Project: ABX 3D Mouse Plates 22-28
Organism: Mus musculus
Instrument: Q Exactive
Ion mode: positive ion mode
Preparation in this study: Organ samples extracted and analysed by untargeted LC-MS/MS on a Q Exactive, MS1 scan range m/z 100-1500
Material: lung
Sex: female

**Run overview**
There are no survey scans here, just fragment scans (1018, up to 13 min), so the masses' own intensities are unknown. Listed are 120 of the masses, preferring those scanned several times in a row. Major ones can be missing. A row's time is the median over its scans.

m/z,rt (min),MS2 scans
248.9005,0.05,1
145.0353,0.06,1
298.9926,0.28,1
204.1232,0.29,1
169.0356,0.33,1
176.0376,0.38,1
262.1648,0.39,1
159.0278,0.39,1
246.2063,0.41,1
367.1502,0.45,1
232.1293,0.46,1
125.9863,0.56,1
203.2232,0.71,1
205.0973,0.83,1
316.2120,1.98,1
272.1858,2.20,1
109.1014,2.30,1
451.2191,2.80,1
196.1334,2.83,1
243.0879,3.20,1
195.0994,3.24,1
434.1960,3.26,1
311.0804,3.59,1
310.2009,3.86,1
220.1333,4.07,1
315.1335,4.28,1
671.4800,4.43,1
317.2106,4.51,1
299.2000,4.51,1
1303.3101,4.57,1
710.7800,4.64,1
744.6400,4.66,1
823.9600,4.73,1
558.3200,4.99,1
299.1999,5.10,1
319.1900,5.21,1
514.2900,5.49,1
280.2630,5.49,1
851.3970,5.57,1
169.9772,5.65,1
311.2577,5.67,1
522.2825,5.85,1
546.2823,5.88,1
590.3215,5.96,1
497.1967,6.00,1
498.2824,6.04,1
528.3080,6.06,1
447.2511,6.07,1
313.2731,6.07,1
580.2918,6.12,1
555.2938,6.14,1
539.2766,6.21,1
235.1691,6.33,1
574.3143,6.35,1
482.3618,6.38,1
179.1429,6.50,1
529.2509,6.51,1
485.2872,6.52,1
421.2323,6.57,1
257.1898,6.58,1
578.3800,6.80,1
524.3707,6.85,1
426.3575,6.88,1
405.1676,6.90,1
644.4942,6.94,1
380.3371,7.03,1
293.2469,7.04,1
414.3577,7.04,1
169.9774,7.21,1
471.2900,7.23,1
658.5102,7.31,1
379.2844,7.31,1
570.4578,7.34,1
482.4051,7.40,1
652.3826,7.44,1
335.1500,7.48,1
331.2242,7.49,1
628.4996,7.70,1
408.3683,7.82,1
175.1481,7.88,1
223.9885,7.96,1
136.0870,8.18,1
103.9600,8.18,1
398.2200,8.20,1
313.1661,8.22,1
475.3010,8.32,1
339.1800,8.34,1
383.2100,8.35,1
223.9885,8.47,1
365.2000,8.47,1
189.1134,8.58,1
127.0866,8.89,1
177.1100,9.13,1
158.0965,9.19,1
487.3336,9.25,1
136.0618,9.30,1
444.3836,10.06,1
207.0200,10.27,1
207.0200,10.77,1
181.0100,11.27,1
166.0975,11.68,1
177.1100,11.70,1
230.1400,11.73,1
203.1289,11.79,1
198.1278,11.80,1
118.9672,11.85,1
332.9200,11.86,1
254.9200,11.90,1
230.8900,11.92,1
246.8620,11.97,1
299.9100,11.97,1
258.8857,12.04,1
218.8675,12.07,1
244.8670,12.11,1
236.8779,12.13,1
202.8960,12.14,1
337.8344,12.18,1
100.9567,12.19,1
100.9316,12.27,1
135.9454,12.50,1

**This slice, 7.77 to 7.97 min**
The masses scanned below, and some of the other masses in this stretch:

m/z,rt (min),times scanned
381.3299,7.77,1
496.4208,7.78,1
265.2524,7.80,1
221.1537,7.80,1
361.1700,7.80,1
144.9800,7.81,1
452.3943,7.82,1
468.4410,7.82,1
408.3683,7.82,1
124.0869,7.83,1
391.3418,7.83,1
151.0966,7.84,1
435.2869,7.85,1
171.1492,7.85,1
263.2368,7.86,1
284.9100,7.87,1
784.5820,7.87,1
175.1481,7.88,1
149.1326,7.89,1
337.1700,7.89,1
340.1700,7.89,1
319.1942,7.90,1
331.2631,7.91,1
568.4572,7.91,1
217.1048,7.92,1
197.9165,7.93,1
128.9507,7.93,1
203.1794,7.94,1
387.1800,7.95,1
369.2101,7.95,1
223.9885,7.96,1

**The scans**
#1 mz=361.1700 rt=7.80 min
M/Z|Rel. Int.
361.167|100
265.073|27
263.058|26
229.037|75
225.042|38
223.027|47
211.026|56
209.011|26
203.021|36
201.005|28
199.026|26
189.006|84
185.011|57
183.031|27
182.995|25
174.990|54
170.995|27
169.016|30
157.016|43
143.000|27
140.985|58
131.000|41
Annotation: Probably not a sample metabolite as such: nickel adduct ion, NiC17H35O2S+.

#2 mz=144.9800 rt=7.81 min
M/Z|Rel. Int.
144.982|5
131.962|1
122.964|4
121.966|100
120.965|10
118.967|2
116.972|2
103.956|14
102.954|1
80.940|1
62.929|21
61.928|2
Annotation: Likely inorganic or metal-containing ion.

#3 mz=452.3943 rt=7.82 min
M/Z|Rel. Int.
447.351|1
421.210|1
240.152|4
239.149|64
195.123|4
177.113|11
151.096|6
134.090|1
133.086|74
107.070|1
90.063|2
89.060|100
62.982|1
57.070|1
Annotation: [M+NH4]+ of C24H50O6; probably CCCCCCCCCCCCCCOCCOCCOCCOCCOCCO or a near isomer.
Annotated peaks:
- 151.096: C6H15O4+
- 239.149: C10H23O6+

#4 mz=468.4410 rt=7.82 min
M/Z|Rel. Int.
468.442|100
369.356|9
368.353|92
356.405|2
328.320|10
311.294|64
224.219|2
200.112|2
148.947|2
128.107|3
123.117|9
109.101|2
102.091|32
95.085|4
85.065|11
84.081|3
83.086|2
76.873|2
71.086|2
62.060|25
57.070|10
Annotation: [M+H]+ of C29H57NO3; probably CCCCCCCCCCCCCCCCCC(=O)OCCN1C(C)(C)CC(O)CC1(C)C or a near isomer. Likely class: Fatty Acyls.
Annotated peaks:
- 57.070: C4H9+
- 62.060: C2H8NO+
- 85.065: C5H9O+
- 95.085: C7H11+
- 102.091: C5H12NO+
- 123.117: C9H15+
- 311.294: C20H39O2+
- 328.320: C20H42NO2+
- 368.353: C23H46NO2+
- 468.442: precursor

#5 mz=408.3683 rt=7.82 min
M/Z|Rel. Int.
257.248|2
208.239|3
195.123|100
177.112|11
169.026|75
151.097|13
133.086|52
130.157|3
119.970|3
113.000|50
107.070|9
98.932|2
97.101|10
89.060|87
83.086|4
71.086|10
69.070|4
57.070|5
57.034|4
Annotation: Tentative composition C22H50NO5+. Likely class: Organooxygen compounds.
Candidates for C22H46O5 [M+NH4]+, with the chance of each:
- 2-[2-[2-(2-tetradecoxyethoxy)ethoxy]ethoxy]ethanol, CCCCCCCCCCCCCCOCCOCCOCCOCCO 28%
- CCCCCCCCCCCCC(C)OCCOCCOCCOCCO (in silico) 3%
- not listed 69%
Annotated peaks:
- 57.070: C4H9+
- 69.070: C5H9+
- 71.086: C5H11+
- 83.086: C6H11+
- 97.101: C7H13+
- 107.070: C4H11O3+
- 151.097: C6H15O4+
- 195.123: C8H19O5+

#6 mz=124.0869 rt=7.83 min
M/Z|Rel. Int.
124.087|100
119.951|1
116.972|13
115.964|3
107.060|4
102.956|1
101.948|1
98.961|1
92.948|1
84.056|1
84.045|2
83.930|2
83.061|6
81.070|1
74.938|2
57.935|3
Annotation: Ion formula C6H10N3+; adduct and structure open.

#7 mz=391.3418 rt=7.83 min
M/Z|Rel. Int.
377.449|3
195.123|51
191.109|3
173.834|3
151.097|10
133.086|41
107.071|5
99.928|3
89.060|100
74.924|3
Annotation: [M+H]+ of C22H46O5; probably 2-[2-[2-(2-tetradecoxyethoxy)ethoxy]ethoxy]ethanol, CCCCCCCCCCCCCCOCCOCCOCCOCCO or a near isomer.
Annotated peaks:
- 107.071: C4H11O3+
- 151.097: C6H15O4+
- 195.123: C8H19O5+

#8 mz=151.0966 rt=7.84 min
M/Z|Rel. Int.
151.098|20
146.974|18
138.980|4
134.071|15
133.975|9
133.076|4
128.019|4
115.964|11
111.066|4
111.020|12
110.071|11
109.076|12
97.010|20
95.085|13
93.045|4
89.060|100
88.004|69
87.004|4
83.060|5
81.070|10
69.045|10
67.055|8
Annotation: [M+H]+ of C6H14O4, probably Triethylene glycol, OCCOCCOCCO.

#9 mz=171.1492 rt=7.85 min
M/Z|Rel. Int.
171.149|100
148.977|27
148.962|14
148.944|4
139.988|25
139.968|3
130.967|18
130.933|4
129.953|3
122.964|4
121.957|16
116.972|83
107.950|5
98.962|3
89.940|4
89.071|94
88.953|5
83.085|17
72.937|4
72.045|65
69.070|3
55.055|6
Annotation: Likely formula C9H18N2O ([M+H]+, ion C9H19N2O+).

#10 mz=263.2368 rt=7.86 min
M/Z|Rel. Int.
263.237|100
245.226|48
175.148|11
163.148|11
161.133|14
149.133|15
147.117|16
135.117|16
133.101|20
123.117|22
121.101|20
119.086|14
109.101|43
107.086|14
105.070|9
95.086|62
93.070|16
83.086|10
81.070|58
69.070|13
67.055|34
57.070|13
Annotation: Ion formula C18H31O+; adduct and structure open.
Annotated peaks:
- 57.070: C4H9+
- 67.055: C5H7+
- 69.070: C5H9+
- 81.070: C6H9+
- 83.086: C6H11+
- 93.070: C7H9+
- 95.086: C7H11+
- 105.070: C8H9+
- 107.086: C8H11+
- 109.101: C8H13+
- 119.086: C9H11+
- 121.101: C9H13+
- 123.117: C9H15+
- 133.101: C10H13+
- 135.117: C10H15+
- 147.117: C11H15+
- 149.133: C11H17+
- 161.133: C12H17+
- 163.148: C12H19+
- 175.148: C13H19+ (loss of C5H12O)
- 245.226: C18H29+ (loss of H2O)
- 263.237: precursor

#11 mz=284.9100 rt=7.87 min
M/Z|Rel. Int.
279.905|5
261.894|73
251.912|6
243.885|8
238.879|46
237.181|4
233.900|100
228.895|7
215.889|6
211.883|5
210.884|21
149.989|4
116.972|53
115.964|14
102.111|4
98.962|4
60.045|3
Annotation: Likely inorganic or metal-containing ion.

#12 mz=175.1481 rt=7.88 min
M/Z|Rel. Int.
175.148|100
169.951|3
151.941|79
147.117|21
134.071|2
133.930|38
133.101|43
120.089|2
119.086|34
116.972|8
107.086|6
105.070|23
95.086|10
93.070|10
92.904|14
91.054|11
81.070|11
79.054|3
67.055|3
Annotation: Ion formula C13H19+; adduct and structure open.
Annotated peaks:
- 79.054: C6H7+ (loss of C7H12)
- 81.070: C6H9+ (loss of C7H10)
- 91.054: C7H7+ (loss of C6H12)
- 93.070: C7H9+ (loss of C6H10)
- 95.086: C7H11+ (loss of C6H8)
- 105.070: C8H9+ (loss of C5H10)
- 107.086: C8H11+ (loss of C5H8)
- 119.086: C9H11+ (loss of C4H8)
- 133.101: C10H13+ (loss of C3H6)
- 147.117: C11H15+ (loss of C2H4)
- 175.148: precursor

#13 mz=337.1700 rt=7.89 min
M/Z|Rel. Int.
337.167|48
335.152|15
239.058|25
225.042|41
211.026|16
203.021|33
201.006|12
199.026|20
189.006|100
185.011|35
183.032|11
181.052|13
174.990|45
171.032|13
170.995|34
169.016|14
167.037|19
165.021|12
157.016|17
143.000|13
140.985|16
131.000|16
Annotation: Probably not a sample metabolite as such: nickel adduct ion, NiC15H35O2S+.

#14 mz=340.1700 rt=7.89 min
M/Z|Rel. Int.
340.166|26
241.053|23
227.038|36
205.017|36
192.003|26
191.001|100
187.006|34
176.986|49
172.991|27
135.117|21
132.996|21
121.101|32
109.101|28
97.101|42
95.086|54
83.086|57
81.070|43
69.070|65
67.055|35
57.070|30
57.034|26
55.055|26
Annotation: By mass alone: 135.117 C10H15+, 121.101 C9H13+, 109.101 C8H13+, 97.101 C7H13+, 95.086 C7H11+, 83.086 C6H11+, 81.070 C6H9+, 69.070 C5H9+, 67.055 C5H7+, 57.070 C4H9+, 57.034 C3H5O+, 55.055 C4H7+. No formula scored well. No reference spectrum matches.

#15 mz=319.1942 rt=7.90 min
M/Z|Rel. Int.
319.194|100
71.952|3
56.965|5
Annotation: Probably not a sample metabolite as such: calcium adduct ion, CaC18H31O2+. A better scan would help confirm this.

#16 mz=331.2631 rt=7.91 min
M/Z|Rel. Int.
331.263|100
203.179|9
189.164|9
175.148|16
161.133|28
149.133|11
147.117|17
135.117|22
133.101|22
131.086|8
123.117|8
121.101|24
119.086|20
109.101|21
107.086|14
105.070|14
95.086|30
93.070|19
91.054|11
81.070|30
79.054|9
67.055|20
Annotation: A weak lead: FA 22:4;O, C22H36O3, [M+H-H2O]+.
Annotated peaks:
- 67.055: C5H7+
- 79.054: C6H7+
- 81.070: C6H9+
- 91.054: C7H7+
- 93.070: C7H9+
- 95.086: C7H11+
- 105.070: C8H9+
- 107.086: C8H11+
- 109.101: C8H13+
- 119.086: C9H11+
- 121.101: C9H13+
- 123.117: C9H15+
- 131.086: C10H11+
- 133.101: C10H13+
- 135.117: C10H15+
- 147.117: C11H15+
- 149.133: C11H17+
- 161.133: C12H17+
- 175.148: C13H19+
- 189.164: C14H21+
- 203.179: C15H23+
- 331.263: precursor

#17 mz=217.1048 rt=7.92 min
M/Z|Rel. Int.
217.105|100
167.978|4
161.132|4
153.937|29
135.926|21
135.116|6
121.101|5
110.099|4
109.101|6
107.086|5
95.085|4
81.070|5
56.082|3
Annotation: Likely inorganic or metal-containing ion. A better scan would help confirm this.

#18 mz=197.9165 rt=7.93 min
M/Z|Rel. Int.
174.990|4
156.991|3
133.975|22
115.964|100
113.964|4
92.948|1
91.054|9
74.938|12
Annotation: Likely inorganic or metal-containing ion.

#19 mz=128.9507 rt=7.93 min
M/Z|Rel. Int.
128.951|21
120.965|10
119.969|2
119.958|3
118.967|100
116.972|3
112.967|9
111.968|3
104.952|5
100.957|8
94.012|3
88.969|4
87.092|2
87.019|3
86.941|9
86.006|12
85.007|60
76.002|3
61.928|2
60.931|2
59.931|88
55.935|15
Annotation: Likely inorganic or metal-containing ion.

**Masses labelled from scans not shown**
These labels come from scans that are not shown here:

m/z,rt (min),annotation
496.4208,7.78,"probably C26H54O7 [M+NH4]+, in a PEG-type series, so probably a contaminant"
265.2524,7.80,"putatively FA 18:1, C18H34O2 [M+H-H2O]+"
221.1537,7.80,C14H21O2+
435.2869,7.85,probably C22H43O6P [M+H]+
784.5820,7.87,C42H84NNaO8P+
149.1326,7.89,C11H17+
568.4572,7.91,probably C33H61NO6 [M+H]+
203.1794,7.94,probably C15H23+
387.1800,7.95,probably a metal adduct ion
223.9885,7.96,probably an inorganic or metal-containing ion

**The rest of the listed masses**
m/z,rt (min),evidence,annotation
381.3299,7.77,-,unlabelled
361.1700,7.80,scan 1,probably a nickel adduct ion
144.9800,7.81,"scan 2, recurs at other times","probably an inorganic or metal-containing ion (perhaps background, or a peak's tail)"
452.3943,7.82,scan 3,"likely CCCCCCCCCCCCCCOCCOCCOCCOCCOCCO or an isomer, C24H50O6 [M+NH4]+, usually a lab contaminant"
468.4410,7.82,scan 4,"likely CCCCCCCCCCCCCCCCCC(=O)OCCN1C(C)(C)CC(O)CC1(C)C or an isomer, C29H57NO3 [M+H]+, usually a lab contaminant"
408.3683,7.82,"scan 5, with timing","probably [M+NH4]+ of the molecule that gives 391.3418 (C22H46O5), usually a lab contaminant"
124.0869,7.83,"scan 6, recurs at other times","probably C6H10N3+ (perhaps background, or a peak's tail)"
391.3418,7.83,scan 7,"likely 2-[2-[2-(2-tetradecoxyethoxy)ethoxy]ethoxy]ethanol or an isomer, C22H46O5 [M+H]+, usually a lab contaminant"
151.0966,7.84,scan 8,"likely Triethylene glycol, C6H14O4 [M+H]+, usually a lab contaminant"
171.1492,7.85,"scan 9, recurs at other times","probably C9H18N2O [M+H]+ (perhaps background, or a peak's tail)"
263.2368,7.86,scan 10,C18H31O+
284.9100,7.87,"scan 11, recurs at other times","probably an inorganic or metal-containing ion (perhaps background, or a peak's tail)"
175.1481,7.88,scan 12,C13H19+
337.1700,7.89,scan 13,probably a nickel adduct ion
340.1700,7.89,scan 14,unlabelled
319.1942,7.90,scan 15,probably a calcium adduct ion
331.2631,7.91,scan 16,"tentatively FA 22:4;O, C22H36O3 [M+H-H2O]+"
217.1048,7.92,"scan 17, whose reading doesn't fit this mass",unlabelled
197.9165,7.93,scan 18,probably an inorganic or metal-containing ion
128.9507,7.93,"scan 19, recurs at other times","probably an inorganic or metal-containing ion (perhaps background, or a peak's tail)"
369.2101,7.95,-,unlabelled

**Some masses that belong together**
- At 7.83 min, 2 masses probably come from one molecule, likely 2-[2-[2-(2-tetradecoxyethoxy)ethoxy]ethoxy]ethanol or an isomer (C22H46O5), usually a lab contaminant: 391.3418 [M+H]+ and 408.3683 [M+NH4]+.